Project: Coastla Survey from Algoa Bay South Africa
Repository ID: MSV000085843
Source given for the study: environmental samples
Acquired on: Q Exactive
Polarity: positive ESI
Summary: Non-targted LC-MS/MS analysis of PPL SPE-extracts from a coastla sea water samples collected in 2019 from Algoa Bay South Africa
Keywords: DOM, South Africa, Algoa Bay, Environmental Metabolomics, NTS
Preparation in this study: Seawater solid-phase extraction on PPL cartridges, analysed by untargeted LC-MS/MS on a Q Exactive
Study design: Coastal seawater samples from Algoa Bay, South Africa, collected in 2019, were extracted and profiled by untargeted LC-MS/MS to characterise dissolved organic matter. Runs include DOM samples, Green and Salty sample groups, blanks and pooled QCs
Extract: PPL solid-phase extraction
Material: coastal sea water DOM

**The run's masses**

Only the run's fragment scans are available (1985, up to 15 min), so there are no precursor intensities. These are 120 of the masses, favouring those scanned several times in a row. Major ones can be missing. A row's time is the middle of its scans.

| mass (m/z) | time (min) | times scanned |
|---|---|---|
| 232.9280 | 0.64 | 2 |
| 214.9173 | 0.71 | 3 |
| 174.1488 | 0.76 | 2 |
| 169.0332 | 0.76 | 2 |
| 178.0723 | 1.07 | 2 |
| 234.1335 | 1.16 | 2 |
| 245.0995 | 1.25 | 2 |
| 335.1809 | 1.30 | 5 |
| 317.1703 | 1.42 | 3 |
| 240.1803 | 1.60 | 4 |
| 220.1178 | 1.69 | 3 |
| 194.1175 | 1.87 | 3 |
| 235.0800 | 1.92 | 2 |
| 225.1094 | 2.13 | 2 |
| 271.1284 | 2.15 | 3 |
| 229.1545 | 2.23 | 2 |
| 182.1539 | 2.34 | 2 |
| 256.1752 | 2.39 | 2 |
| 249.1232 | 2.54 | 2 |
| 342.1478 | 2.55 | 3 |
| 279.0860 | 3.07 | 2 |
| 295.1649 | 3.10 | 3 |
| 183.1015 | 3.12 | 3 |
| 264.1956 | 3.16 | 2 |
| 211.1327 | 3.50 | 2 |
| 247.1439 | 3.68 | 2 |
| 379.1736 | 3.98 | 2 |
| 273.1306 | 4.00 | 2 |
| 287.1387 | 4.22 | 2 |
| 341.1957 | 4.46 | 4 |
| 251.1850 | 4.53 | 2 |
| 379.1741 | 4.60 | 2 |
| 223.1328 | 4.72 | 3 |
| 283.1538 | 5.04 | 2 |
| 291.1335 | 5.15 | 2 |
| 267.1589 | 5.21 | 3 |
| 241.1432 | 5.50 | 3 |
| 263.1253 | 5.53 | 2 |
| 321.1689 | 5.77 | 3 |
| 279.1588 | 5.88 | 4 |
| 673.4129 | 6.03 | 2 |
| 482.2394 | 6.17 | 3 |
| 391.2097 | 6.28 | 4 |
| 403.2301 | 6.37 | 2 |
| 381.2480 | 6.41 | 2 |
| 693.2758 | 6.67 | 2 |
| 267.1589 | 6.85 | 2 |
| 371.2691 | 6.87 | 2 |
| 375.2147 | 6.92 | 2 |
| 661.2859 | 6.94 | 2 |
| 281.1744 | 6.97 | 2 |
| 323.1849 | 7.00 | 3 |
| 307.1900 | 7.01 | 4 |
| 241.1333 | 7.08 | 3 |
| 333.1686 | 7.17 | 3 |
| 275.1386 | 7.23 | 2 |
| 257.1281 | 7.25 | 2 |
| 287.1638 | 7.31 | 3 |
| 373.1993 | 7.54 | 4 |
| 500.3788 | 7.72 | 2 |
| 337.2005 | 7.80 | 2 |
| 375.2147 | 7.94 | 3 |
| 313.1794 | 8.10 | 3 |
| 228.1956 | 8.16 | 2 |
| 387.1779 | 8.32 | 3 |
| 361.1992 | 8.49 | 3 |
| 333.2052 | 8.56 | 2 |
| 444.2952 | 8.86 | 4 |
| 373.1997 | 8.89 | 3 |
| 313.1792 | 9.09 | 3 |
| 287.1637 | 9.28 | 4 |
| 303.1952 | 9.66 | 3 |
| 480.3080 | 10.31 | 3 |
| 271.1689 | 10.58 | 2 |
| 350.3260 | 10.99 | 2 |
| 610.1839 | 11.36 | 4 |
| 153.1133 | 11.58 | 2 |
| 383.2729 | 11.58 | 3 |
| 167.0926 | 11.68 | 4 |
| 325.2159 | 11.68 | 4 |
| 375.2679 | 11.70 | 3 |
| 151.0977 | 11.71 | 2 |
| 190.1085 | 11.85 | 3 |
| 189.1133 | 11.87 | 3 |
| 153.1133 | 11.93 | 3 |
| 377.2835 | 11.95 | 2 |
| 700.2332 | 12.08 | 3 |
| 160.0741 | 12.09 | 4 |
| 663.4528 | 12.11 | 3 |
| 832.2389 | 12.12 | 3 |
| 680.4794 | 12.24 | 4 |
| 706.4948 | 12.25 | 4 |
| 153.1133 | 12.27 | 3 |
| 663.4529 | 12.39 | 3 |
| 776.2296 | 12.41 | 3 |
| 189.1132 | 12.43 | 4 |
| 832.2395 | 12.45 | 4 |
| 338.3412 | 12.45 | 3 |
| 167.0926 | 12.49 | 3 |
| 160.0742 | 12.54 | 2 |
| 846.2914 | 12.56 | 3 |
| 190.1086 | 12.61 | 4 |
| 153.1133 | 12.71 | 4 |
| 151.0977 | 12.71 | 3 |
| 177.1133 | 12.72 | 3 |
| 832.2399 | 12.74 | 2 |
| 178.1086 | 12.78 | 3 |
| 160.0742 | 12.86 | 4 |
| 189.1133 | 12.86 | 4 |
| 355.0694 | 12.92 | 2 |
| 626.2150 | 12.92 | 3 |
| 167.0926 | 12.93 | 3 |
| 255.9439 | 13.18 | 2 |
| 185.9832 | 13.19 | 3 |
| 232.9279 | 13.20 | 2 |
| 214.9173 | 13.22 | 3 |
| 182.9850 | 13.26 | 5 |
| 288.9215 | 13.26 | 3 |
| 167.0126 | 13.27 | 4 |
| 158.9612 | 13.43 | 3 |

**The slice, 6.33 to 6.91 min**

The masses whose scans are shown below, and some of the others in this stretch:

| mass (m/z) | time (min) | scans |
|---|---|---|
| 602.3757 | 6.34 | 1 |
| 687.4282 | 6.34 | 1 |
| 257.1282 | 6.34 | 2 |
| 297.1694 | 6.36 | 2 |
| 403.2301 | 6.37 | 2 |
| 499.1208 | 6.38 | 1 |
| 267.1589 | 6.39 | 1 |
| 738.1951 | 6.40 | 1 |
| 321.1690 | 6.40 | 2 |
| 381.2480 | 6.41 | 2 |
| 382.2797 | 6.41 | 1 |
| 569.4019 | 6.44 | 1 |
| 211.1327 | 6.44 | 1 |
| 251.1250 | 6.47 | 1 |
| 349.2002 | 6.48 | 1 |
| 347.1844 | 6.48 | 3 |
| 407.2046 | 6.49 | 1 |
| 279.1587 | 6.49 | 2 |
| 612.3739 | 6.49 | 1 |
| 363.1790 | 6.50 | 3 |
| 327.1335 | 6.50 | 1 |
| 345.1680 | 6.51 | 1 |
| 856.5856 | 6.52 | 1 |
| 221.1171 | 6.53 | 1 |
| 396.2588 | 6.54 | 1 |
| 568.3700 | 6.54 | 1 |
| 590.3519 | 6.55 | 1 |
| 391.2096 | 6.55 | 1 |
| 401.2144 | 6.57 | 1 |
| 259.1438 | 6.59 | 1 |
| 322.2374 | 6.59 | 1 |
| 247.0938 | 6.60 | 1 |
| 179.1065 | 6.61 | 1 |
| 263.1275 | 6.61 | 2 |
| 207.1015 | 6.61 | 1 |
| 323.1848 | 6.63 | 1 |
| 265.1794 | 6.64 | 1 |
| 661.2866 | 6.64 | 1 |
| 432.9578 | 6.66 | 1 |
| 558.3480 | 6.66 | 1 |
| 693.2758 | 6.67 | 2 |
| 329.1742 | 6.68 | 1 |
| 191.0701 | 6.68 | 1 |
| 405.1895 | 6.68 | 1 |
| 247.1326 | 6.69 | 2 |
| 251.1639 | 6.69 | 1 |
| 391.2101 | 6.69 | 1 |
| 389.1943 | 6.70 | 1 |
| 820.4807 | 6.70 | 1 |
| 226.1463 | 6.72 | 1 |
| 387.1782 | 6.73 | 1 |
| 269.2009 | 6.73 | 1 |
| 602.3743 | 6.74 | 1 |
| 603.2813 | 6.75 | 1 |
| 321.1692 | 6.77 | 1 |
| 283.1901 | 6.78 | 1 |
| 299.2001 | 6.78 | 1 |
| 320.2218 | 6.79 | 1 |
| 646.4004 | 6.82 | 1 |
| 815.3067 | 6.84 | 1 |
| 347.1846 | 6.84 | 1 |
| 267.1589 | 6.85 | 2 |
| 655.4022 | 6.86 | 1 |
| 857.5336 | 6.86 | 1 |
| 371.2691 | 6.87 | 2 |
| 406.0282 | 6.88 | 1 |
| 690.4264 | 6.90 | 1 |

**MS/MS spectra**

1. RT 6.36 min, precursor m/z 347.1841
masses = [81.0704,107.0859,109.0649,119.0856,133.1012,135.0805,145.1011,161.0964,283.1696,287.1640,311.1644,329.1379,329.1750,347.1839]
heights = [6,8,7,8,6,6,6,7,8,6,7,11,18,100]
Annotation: Ion formula C20H27O5+; adduct and structure open. (p = 1.00).
Fragment ions: 347.1839: C20H27O5+ precursor; 329.1750: C20H25O4+ (loss of H2O); 311.1644: C20H23O3+ (loss of 2 H2O); 287.1640: C18H23O3+ (loss of C2H4O2); 283.1696: C19H23O2+ (loss of CH2O2 + H2O); 161.0964: C11H13O+; 145.1011: C11H13+; 135.0805: C9H11O+; 133.1012: C10H13+; 119.0856: C9H11+; 109.0649: C7H9O+; 107.0859: C8H11+; 81.0704: C6H9+

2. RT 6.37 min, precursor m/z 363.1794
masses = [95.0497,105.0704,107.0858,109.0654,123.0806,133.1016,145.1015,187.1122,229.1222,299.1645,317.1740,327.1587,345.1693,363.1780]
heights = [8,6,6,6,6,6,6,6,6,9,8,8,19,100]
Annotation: Mass differences fit H2O to 345.1693, 2 H2O to 327.1587, CH2O2 to 317.1740, CH2O2 + H2O to 299.1645. Low-mass fragments fit 145.1015 C11H13+, 133.1016 C10H13+, 123.0806 C8H11O+, 109.0654 C7H9O+, 107.0858 C8H11+, 105.0704 C8H9+, 95.0497 C6H7O+. No formula scored well. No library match.

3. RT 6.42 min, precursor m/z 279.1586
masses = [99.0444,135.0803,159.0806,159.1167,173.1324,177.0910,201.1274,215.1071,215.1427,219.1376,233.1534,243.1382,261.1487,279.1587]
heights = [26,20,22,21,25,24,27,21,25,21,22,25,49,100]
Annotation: Ion formula C16H23O4+; adduct and structure open. (p = 0.99).
Fragment ions: 279.1587: C16H23O4+ precursor; 261.1487: C16H21O3+ (loss of H2O); 243.1382: C16H19O2+ (loss of 2 H2O); 233.1534: C15H21O2+ (loss of CH2O2); 219.1376: C14H19O2+ (loss of C2H4O2); 215.1427: C15H19O+ (loss of CH2O2 + H2O); 215.1071: C14H15O2+; 201.1274: C14H17O+ (loss of C2H6O3); 177.0910: C11H13O2+; 173.1324: C13H17+; 159.1167: C12H15+; 159.0806: C11H11O+; 135.0803: C9H11O+; 99.0444: C5H7O2+

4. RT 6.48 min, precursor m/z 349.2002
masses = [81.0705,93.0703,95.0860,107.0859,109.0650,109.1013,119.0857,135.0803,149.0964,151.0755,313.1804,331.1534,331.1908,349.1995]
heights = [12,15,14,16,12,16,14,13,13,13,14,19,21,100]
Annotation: Likely formula C20H28O5 ([M+H]+, ion C20H29O5+). (p = 0.72).
Fragment ions: 349.1995: C20H29O5+ precursor; 331.1908: C20H27O4+ (loss of H2O); 313.1804: C20H25O3+ (loss of 2 H2O); 151.0755: C9H11O2+; 149.0964: C10H13O+; 135.0803: C9H11O+; 119.0857: C9H11+; 109.1013: C8H13+; 109.0650: C7H9O+; 107.0859: C8H11+; 95.0860: C7H11+; 93.0703: C7H9+; 81.0705: C6H9+

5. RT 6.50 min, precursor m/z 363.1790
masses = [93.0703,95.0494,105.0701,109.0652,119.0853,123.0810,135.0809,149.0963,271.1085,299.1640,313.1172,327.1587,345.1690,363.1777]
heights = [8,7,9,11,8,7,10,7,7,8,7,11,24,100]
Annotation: Mass differences fit H2O to 345.1690, 2 H2O to 327.1587, CH2O2 + H2O to 299.1640. Candidate ion formulas, none certain: C20H27O6+, score 0.85. If right, neutral C20H26O6, [M+H]+. Assuming C20H27O6+: peaks explained: 345.1690 C20H25O5+, 327.1587 C20H23O4+, 299.1640 C19H23O3+, 149.0963 C10H13O+, 135.0809 C9H11O+, 123.0810 C8H11O+, 119.0853 C9H11+, 109.0652 C7H9O+, 105.0701 C8H9+, 95.0494 C6H7O+, 93.0703 C7H9+. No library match.

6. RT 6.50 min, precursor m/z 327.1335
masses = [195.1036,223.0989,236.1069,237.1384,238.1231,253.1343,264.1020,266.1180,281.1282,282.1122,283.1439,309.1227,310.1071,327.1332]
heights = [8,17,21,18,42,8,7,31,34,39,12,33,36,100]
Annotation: Ion formula C18H19N2O4+; adduct and structure open. (p = 0.99).
Fragment ions: 327.1332: C18H19N2O4+ precursor; 310.1071: C18H16NO4+ (loss of NH3); 283.1439: C17H19N2O2+ (loss of CO2); 282.1122: C17H16NO3+ (loss of CH3NO); 281.1282: C17H17N2O2+ (loss of CH2O2); 266.1180: C17H16NO2+ (loss of CH3NO2); 264.1020: C17H14NO2+ (loss of CH5NO2); 253.1343: C16H17N2O+ (loss of C2H2O3); 238.1231: C16H16NO+ (loss of C2H3NO3); 237.1384: C16H17N2+ (loss of C2H2O4); 236.1069: C16H14NO+ (loss of C2H5NO3); 223.0989: C15H13NO+•

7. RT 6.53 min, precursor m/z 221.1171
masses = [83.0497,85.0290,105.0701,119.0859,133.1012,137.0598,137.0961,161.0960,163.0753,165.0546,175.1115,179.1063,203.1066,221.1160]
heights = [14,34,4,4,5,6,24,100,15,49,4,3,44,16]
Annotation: Ion formula C13H17O3+; adduct and structure open. (p = 1.00).
Fragment ions: 221.1160: C13H17O3+ precursor; 203.1066: C13H15O2+ (loss of H2O); 175.1115: C12H15O+ (loss of CH2O2); 165.0546: C9H9O3+ (loss of C4H8); 163.0753: C10H11O2+ (loss of C3H6O); 161.0960: C11H13O+ (loss of C2H4O2); 137.0961: C9H13O+ (loss of C4H4O2); 137.0598: C8H9O2+ (loss of C5H8O); 133.1012: C10H13+ (loss of C3H4O3); 85.0290: C4H5O2+; 83.0497: C5H7O+

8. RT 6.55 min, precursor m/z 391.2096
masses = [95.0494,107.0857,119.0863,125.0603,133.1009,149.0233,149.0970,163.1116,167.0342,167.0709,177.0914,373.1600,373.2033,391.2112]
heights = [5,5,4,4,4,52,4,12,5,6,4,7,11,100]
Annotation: Best ion formula, uncertain: C22H31O6+. (p = 0.60).
Fragment ions: 391.2112: C22H31O6+ precursor; 177.0914: C11H13O2+; 167.0709: C9H11O3+; 167.0342: C8H7O4+; 163.1116: C11H15O+; 149.0970: C10H13O+; 149.0233: C8H5O3+; 133.1009: C10H13+; 125.0603: C7H9O2+; 119.0863: C9H11+; 107.0857: C8H11+; 95.0494: C6H7O+

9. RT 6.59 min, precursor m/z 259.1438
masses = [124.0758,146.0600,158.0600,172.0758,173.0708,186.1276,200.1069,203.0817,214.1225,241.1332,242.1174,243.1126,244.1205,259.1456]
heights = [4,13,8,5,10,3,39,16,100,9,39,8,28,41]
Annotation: Likely formula C15H18N2O2 ([M+H]+, ion C15H19N2O2+). (p = 0.79).
Fragment ions: 259.1456: C15H19N2O2+ precursor; 244.1205: C14H16N2O2+•; 243.1126: C14H15N2O2+ (loss of CH4); 242.1174: C15H16NO2+ (loss of NH3); 241.1332: C15H17N2O+ (loss of H2O); 214.1225: C14H16NO+ (loss of CH3NO); 203.0817: C11H11N2O2+ (loss of C4H8); 200.1069: C13H14NO+ (loss of C2H5NO); 173.0708: C10H9N2O+ (loss of C5H10O); 172.0758: C11H10NO+ (loss of C4H9NO); 158.0600: C10H8NO+; 146.0600: C9H8NO+; 124.0758: C7H10NO+

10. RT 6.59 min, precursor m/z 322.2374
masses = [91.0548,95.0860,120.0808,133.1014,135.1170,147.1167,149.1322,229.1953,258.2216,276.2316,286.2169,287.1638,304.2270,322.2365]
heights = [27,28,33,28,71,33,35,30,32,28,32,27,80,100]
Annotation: Likely formula C19H31NO3 ([M+H]+, ion C19H32NO3+). (p = 0.72).
Fragment ions: 322.2365: C19H32NO3+ precursor; 304.2270: C19H30NO2+ (loss of H2O); 286.2169: C19H28NO+ (loss of 2 H2O); 276.2316: C18H30NO+ (loss of CH2O2); 258.2216: C18H28N+ (loss of CH2O2 + H2O); 229.1953: C17H25+ (loss of C2H7NO3); 149.1322: C11H17+; 147.1167: C11H15+; 135.1170: C10H15+; 133.1014: C10H13+; 120.0808: C8H10N+; 95.0860: C7H11+; 91.0548: C7H7+

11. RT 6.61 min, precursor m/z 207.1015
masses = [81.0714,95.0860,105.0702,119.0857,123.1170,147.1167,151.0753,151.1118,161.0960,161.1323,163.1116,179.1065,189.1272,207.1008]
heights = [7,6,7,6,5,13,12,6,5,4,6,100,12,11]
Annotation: Ion formula C12H15O3+; adduct and structure open. (p = 1.00).
Fragment ions: 207.1008: C12H15O3+ precursor; 179.1065: C11H15O2+ (loss of CO); 163.1116: C11H15O+ (loss of CO2); 161.0960: C11H13O+ (loss of CH2O2); 151.1118: C10H15O+ (loss of C2O2); 151.0753: C9H11O2+ (loss of C3H4O); 123.1170: C9H15+ (loss of C3O3); 119.0857: C9H11+ (loss of C3H4O3); 105.0702: C8H9+; 95.0860: C7H11+

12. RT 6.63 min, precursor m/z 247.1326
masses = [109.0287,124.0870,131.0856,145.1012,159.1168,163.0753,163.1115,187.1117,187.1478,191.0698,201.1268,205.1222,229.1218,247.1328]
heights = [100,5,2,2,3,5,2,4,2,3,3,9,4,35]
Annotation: Ion formula C15H19O3+; adduct and structure open. (p = 1.00).
Fragment ions: 247.1328: C15H19O3+ precursor; 205.1222: C13H17O2+ (loss of C2H2O); 163.0753: C10H11O2+ (loss of C5H8O); 109.0287: C6H5O2+

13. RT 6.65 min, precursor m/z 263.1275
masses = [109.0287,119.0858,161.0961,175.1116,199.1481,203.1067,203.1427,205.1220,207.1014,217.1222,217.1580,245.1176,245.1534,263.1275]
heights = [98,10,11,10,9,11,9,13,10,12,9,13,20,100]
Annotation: Ion formula C15H19O4+; adduct and structure open. (p = 1.00).
Fragment ions: 263.1275: C15H19O4+ precursor; 245.1176: C15H17O3+ (loss of H2O); 217.1222: C14H17O2+ (loss of CH2O2); 207.1014: C12H15O3+ (loss of C3H4O); 205.1220: C13H17O2+ (loss of C2H2O2); 203.1067: C13H15O2+ (loss of C2H4O2); 175.1116: C12H15O+ (loss of C3H4O3); 161.0961: C11H13O+; 119.0858: C9H11+; 109.0287: C6H5O2+

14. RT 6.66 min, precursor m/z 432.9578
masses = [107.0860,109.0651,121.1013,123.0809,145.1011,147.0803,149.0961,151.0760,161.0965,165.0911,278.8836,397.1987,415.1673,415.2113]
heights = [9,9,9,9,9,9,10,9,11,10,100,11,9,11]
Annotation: Low-mass fragments fit 151.0760 C9H11O2+, 149.0961 C10H13O+, 145.1011 C11H13+, 123.0809 C8H11O+, 121.1013 C9H13+, 109.0651 C7H9O+, 107.0860 C8H11+. No formula scored well. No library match.

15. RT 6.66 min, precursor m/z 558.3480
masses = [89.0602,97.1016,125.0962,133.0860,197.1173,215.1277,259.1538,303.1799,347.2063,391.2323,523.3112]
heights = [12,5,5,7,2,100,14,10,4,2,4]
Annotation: Likely formula C25H48O12 ([M+NH4]+, ion C25H52NO12+). (p = 1.00).
Chance of each structure for C25H48O12 [M+NH4]+: O=C(O)CCCCCCCC(=O)OCCOCCOCCOCCOCCOCCOCCOCCO (in silico) (0.13); O=C(CCCCCCCC(=O)OCCOCCOCCOCCO)OCCOCCOCCOCCO (in silico) (0.09); not listed (0.78)
Fragment ions: 523.3112: C25H47O11+ (loss of H2O + NH3); 303.1799: C15H27O6+; 259.1538: C13H23O5+; 215.1277: C11H19O4+; 133.0860: C6H13O3+; 125.0962: C8H13O+; 97.1016: C7H13+; 89.0602: C4H9O2+

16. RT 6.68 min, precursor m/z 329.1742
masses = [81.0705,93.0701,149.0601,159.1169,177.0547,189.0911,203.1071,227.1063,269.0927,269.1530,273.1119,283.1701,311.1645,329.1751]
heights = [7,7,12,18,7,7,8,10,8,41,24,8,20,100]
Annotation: Ion formula C20H25O4+; adduct and structure open. (p = 1.00).
Fragment ions: 329.1751: C20H25O4+ precursor; 311.1645: C20H23O3+ (loss of H2O); 283.1701: C19H23O2+ (loss of CH2O2); 273.1119: C16H17O4+ (loss of C4H8); 269.1530: C18H21O2+ (loss of C2H4O2); 227.1063: C15H15O2+; 203.1071: C13H15O2+; 189.0911: C12H13O2+; 177.0547: C10H9O3+; 159.1169: C12H15+; 149.0601: C9H9O2+; 93.0701: C7H9+; 81.0705: C6H9+

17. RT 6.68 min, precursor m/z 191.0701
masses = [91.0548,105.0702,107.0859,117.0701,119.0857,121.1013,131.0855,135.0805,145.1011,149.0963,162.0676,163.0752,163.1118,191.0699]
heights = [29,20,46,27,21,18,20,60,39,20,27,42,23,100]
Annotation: Ion formula C11H11O3+; adduct and structure open. (p = 1.00).
Fragment ions: 191.0699: C11H11O3+ precursor; 163.0752: C10H11O2+ (loss of CO); 162.0676: C10H10O2+•; 135.0805: C9H11O+ (loss of C2O2); 119.0857: C9H11+ (loss of C2O3); 117.0701: C9H9+ (loss of C2H2O3); 107.0859: C8H11+ (loss of C3O3); 105.0702: C8H9+ (loss of C3H2O3); 91.0548: C7H7+

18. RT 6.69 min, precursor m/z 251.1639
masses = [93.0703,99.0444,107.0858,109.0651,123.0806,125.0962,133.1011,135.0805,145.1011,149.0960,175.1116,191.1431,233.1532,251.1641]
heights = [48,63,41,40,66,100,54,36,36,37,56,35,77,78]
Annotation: Likely formula C15H22O3 ([M+H]+, ion C15H23O3+). (p = 0.79).
Fragment ions: 251.1641: C15H23O3+ precursor; 233.1532: C15H21O2+ (loss of H2O); 191.1431: C13H19O+ (loss of C2H4O2); 175.1116: C12H15O+ (loss of C3H8O2); 149.0960: C10H13O+; 145.1011: C11H13+; 135.0805: C9H11O+; 133.1011: C10H13+; 125.0962: C8H13O+; 123.0806: C8H11O+; 109.0651: C7H9O+; 107.0858: C8H11+; 99.0444: C5H7O2+; 93.0703: C7H9+

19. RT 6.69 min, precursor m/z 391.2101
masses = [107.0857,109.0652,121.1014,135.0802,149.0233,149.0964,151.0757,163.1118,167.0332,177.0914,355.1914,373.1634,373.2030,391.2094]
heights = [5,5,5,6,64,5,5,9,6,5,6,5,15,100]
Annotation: Candidate ion formulas, none certain: C22H31O6+, score 0.88; C21H28N4NaO2+, score 0.08. Assuming C22H31O6+: peaks explained: 373.2030 C22H29O5+, 355.1914 C22H27O4+, 177.0914 C11H13O2+, 163.1118 C11H15O+, 151.0757 C9H11O2+, 149.0964 C10H13O+, 149.0233 C8H5O3+, 135.0802 C9H11O+, 121.1014 C9H13+, 109.0652 C7H9O+, 107.0857 C8H11+. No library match.

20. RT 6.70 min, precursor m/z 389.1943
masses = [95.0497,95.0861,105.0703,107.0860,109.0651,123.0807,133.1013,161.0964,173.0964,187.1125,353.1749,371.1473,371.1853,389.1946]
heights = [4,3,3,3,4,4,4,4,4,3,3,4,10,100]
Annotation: Best ion formula, uncertain: C22H29O6+. This scan alone may not settle the call. (p = 0.72).
Chance of each structure for C22H28O6 [M+H]+: Quassin, COC1=CC(C)C2CC3OC(=O)CC4C(C)=C(OC)C(=O)C(C2(C)C1=O)C34C (0.10); COC1=CC(C)C2CC3OC(=O)C=C4C(C)C5OCOC5C(C43C)C2(C)C1=O (0.08); CC12CCC(=O)C=C1CCC1C2C(=O)CC2(C)C1CCC21OC(=O)C(O)C1O (0.03); not listed (0.79)
Fragment ions: 389.1946: C22H29O6+ precursor; 371.1853: C22H27O5+ (loss of H2O); 353.1749: C22H25O4+ (loss of 2 H2O); 187.1125: C13H15O+; 173.0964: C12H13O+; 161.0964: C11H13O+; 133.1013: C10H13+; 123.0807: C8H11O+; 109.0651: C7H9O+; 107.0860: C8H11+; 105.0703: C8H9+; 95.0861: C7H11+; 95.0497: C6H7O+

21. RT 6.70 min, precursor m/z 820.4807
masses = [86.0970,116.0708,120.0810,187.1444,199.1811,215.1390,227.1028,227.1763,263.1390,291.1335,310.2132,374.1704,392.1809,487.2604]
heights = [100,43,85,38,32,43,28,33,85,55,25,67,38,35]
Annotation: Low-mass fragments fit 120.0810 C8H10N+, 116.0708 C5H10NO2+, 86.0970 C5H12N+. Possible markers: 120.0810 (phenylalanine immonium), 86.0970 (leucine or isoleucine immonium). No formula scored well. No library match.

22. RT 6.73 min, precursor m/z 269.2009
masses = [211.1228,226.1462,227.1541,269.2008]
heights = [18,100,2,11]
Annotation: Likely formula C18H24N2 ([M+H]+, ion C18H25N2+). (p = 1.00).
Chance of each structure for C18H24N2 [M+H]+: 4-N-phenyl-1-N,4-N-di(propan-2-yl)benzene-1,4-diamine, CC(C)Nc1ccc(N(c2ccccc2)C(C)C)cc1 (0.22); N-propan-2-yl-4-[4-(propan-2-ylamino)phenyl]aniline, CC(C)Nc1ccc(-c2ccc(NC(C)C)cc2)cc1 (0.03); not listed (0.75)
Fragment ions: 269.2008: C18H25N2+ precursor; 226.1462: C15H18N2+•; 211.1228: C14H15N2+ (loss of C4H10)

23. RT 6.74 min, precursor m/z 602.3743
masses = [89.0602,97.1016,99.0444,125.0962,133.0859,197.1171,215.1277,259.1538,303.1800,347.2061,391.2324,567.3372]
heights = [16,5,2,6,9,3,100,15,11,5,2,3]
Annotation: Likely formula C27H52O13 ([M+NH4]+, ion C27H56NO13+). (p = 0.98).
Chance of each structure for C27H52O13 [M+NH4]+: O=C(O)CCCCCCCC(=O)OCCOCCOCCOCCOCCOCCOCCOCCOCCO (in silico) (0.15); O=C(CCCCCCCC(=O)OCCOCCOCCOCCOCCO)OCCOCCOCCOCCO (in silico) (0.07); not listed (0.78)
Fragment ions: 303.1800: C15H27O6+; 259.1538: C13H23O5+; 215.1277: C11H19O4+; 133.0859: C6H13O3+; 125.0962: C8H13O+; 97.1016: C7H13+; 89.0602: C4H9O2+

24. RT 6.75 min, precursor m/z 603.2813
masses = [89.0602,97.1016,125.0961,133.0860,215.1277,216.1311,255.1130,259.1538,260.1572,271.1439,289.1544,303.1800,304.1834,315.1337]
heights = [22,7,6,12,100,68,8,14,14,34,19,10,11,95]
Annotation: Best ion formula, uncertain: C33H39N4O7+. (p = 0.63).
Fragment ions: 315.1337: C17H19N2O4+; 304.1834: C22H24O+•; 303.1800: C15H27O6+; 289.1544: C16H21N2O3+; 271.1439: C16H19N2O2+; 260.1572: C20H20+•; 259.1538: C13H23O5+; 255.1130: C15H15N2O2+; 215.1277: C11H19O4+; 125.0961: C8H13O+; 97.1016: C7H13+

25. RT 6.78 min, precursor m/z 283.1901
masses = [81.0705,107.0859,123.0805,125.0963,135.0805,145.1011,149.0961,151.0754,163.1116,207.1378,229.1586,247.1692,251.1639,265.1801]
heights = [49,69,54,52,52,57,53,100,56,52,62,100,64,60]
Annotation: Likely formula C16H26O4 ([M+H]+, ion C16H27O4+). (p = 0.91).
Chance of each structure for C16H26O4 [M+H]+: CC1CCC2C(C)C(C)OC3OC4(C)CCC1C32OO4 (0.19); CC1CCC2(C)C(C)COC3OC4(C)CCC1C32OO4 (0.04); not listed (0.77)
Fragment ions: 265.1801: C16H25O3+ (loss of H2O); 251.1639: C15H23O3+ (loss of CH4O); 247.1692: C16H23O2+ (loss of 2 H2O); 229.1586: C16H21O+ (loss of 3 H2O); 207.1378: C13H19O2+ (loss of C3H8O2); 163.1116: C11H15O+; 151.0754: C9H11O2+; 149.0961: C10H13O+; 145.1011: C11H13+; 135.0805: C9H11O+; 125.0963: C8H13O+; 123.0805: C8H11O+; 107.0859: C8H11+; 81.0705: C6H9+

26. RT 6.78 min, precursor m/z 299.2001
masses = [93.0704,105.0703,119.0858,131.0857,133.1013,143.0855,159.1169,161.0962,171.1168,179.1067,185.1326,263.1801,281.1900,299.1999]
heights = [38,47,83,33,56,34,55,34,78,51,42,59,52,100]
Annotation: Ion formula C20H27O2+; adduct and structure open. (p = 1.00).
Fragment ions: 299.1999: C20H27O2+ precursor; 281.1900: C20H25O+ (loss of H2O); 263.1801: C20H23+ (loss of 2 H2O); 185.1326: C14H17+; 179.1067: C11H15O2+; 171.1168: C13H15+; 161.0962: C11H13O+; 159.1169: C12H15+; 143.0855: C11H11+; 133.1013: C10H13+; 131.0857: C10H11+; 119.0858: C9H11+; 105.0703: C8H9+; 93.0704: C7H9+

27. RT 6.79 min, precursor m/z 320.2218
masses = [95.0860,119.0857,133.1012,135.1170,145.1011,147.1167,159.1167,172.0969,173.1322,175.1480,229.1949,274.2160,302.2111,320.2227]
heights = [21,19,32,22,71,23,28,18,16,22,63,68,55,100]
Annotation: Likely formula C19H29NO3 ([M+H]+, ion C19H30NO3+). (p = 0.84).
Chance of each structure for C19H29NO3 [M+H]+: CC12CCC(=O)NC1CCC1C2CCC2(C)C(C(=O)O)CCC12 (0.15); not listed (0.85)
Fragment ions: 320.2227: C19H30NO3+ precursor; 302.2111: C19H28NO2+ (loss of H2O); 274.2160: C18H28NO+ (loss of CH2O2); 229.1949: C17H25+ (loss of C2H5NO3); 175.1480: C13H19+; 173.1322: C13H17+; 172.0969: C8H14NO3+; 159.1167: C12H15+; 147.1167: C11H15+; 145.1011: C11H13+; 135.1170: C10H15+; 133.1012: C10H13+; 119.0857: C9H11+; 95.0860: C7H11+

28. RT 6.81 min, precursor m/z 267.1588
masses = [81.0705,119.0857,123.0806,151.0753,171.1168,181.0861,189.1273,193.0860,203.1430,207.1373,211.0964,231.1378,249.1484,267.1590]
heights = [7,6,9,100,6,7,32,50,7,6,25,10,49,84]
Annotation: Ion formula C15H23O4+; adduct and structure open. (p = 1.00).
Fragment ions: 267.1590: C15H23O4+ precursor; 249.1484: C15H21O3+ (loss of H2O); 231.1378: C15H19O2+ (loss of 2 H2O); 211.0964: C11H15O4+ (loss of C4H8); 207.1373: C13H19O2+ (loss of C2H4O2); 203.1430: C14H19O+ (loss of CH2O2 + H2O); 193.0860: C11H13O3+ (loss of C4H10O); 189.1273: C13H17O+ (loss of C2H6O3); 181.0861: C10H13O3+ (loss of C5H10O); 171.1168: C13H15+; 151.0753: C9H11O2+; 123.0806: C8H11O+; 119.0857: C9H11+; 81.0705: C6H9+

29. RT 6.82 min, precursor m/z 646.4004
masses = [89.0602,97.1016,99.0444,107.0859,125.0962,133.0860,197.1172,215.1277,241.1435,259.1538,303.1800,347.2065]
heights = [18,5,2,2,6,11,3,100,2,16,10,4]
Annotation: Likely formula C29H56O14 ([M+NH4]+, ion C29H60NO14+). (p = 0.99).
Chance of each structure for C29H56O14 [M+NH4]+: O=C(O)CCCCCCCC(=O)OCCOCCOCCOCCOCCOCCOCCOCCOCCOCCO (in silico) (0.16); not listed (0.84)
Fragment ions: 347.2065: C17H31O7+; 303.1800: C15H27O6+; 259.1538: C13H23O5+; 215.1277: C11H19O4+; 133.0860: C6H13O3+; 125.0962: C8H13O+; 97.1016: C7H13+; 89.0602: C4H9O2+

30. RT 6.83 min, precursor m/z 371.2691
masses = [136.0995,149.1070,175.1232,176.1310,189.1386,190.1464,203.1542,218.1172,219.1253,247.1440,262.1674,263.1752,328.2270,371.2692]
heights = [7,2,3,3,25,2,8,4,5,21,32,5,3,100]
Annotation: Candidate ion formulas, none certain: C23H35N2O2+, score 0.75. If right, neutral C23H34N2O2, [M+H]+. Assuming C23H35N2O2+: fragment formulas: 328.2270 C21H30NO2+, 263.1752 C15H23N2O2+, 247.1440 C14H19N2O2+, 218.1172 C13H16NO2+, 203.1542 C13H19N2+, 189.1386 C12H17N2+, 175.1232 C11H15N2+, 149.1070 C9H13N2+. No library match.

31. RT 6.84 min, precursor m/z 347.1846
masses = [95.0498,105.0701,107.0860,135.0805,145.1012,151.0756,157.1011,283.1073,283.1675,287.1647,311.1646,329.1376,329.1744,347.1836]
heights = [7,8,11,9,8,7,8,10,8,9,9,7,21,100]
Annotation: Mass differences fit H2O to 329.1744, 2 H2O to 311.1646, C2H4O2 to 287.1647. Low-mass fragments fit 157.1011 C12H13+, 145.1012 C11H13+, 135.0805 C9H11O+, 107.0860 C8H11+, 105.0701 C8H9+, 95.0498 C6H7O+. No formula scored well. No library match.

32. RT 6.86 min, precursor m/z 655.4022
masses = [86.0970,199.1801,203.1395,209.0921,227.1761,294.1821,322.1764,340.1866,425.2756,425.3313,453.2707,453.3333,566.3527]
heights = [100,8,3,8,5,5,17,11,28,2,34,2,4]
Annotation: Low-mass fragments fit 86.0970 C5H12N+. Possible markers: 86.0970 (leucine or isoleucine immonium). No formula scored well. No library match.

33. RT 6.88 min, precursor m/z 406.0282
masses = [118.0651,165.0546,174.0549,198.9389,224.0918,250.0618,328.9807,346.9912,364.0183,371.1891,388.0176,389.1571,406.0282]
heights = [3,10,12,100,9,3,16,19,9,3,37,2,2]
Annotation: Likely formula C18H16BrNO5 ([M+H]+, ion C18H17BrNO5+). (p = 0.84).
Fragment ions: 406.0282: C18H17BrNO5+ precursor; 388.0176: C18H15BrNO4+ (loss of H2O); 364.0183: C16H15BrNO4+ (loss of C2H2O); 346.9912: C16H12BrO4+ (loss of C2H5NO); 328.9807: C16H10BrO3+ (loss of C2H7NO2); 224.0918: C11H14NO4+; 198.9389: C7H4BrO2+; 174.0549: C10H8NO2+; 165.0546: C9H9O3+

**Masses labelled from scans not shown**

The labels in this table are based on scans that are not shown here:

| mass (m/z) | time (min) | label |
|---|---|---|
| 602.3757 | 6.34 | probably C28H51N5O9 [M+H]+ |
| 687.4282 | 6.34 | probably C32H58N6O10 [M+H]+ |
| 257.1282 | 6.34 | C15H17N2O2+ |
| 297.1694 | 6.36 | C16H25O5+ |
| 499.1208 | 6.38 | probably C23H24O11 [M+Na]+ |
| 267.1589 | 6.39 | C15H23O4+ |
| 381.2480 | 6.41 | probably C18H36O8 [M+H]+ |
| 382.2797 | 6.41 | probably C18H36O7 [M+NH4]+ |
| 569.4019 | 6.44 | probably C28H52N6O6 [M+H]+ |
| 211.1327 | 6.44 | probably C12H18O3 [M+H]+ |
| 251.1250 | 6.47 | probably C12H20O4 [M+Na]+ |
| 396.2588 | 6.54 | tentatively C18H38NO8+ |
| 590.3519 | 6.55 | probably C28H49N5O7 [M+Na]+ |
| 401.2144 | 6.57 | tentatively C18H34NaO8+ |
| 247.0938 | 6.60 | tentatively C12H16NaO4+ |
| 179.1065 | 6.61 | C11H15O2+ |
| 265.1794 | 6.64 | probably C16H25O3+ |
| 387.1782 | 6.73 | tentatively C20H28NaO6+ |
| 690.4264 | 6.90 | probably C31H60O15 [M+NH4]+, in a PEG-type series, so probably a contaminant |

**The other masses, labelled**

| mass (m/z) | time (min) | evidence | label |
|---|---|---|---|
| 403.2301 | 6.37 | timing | probably [M+Na]+ of the molecule that gives 381.2480 (C18H36O8) |
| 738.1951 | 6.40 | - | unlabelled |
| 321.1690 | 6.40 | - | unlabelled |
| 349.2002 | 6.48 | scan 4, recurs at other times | probably C20H28O5 [M+H]+ (perhaps background, or a peak's tail) |
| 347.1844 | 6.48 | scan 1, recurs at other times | C20H27O5+ (perhaps background, or a peak's tail) |
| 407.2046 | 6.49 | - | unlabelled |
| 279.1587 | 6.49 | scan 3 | C16H23O4+ |
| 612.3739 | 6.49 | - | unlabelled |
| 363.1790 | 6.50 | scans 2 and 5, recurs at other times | unlabelled (perhaps background, or a peak's tail) |
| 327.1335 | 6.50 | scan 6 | C18H19N2O4+ |
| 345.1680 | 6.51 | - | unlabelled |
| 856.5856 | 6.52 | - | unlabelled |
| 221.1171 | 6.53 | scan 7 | C13H17O3+ |
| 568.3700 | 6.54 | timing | probably [M+H]+ of the molecule that gives 590.3519 (C28H49N5O7) |
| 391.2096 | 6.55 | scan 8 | tentatively C22H31O6+ |
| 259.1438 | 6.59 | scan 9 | probably C15H18N2O2 [M+H]+ |
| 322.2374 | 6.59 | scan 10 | probably C19H31NO3 [M+H]+ |
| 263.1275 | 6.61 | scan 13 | C15H19O4+ |
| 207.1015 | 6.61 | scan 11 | C12H15O3+ |
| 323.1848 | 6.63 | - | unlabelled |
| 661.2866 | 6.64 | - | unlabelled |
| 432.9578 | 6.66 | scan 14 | unlabelled |
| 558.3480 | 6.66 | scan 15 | probably C25H48O12 [M+NH4]+, in a PEG-type series, so probably a contaminant |
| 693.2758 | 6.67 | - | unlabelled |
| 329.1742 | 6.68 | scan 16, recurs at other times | C20H25O4+ (perhaps background, or a peak's tail) |
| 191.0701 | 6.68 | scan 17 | C11H11O3+ |
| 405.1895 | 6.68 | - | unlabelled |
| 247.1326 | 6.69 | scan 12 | C15H19O3+ |
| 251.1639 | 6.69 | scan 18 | probably C15H22O3 [M+H]+ |
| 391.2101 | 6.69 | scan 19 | unlabelled |
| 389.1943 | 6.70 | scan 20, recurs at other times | tentatively C22H29O6+ (perhaps background, or a peak's tail) |
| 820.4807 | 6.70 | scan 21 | unlabelled |
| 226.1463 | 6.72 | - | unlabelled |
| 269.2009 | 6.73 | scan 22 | probably C18H24N2 [M+H]+ |
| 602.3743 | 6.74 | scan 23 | probably C27H52O13 [M+NH4]+, in a PEG-type series, so probably a contaminant |
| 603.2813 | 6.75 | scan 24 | tentatively C33H39N4O7+ |
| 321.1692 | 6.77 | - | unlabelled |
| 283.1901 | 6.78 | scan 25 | probably C16H26O4 [M+H]+ |
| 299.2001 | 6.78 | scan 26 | C20H27O2+ |
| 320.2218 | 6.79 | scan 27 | probably C19H29NO3 [M+H]+ |
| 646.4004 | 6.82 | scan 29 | probably C29H56O14 [M+NH4]+, in a PEG-type series, so probably a contaminant |
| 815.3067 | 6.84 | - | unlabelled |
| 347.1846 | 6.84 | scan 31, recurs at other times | unlabelled (perhaps background, or a peak's tail) |
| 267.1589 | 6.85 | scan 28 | C15H23O4+ |
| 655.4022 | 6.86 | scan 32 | unlabelled |
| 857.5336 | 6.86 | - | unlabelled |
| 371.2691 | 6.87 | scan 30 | unlabelled |
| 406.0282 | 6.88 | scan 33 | probably C18H16BrNO5 [M+H]+ |

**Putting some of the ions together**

- At 6.41 min, 2 masses probably come from one molecule, C18H36O8: 381.2480 [M+H]+ and 403.2301 [M+Na]+.
- At 6.55 min, 2 masses probably come from one molecule, C28H49N5O7: 590.3519 [M+Na]+ and 568.3700 [M+H]+.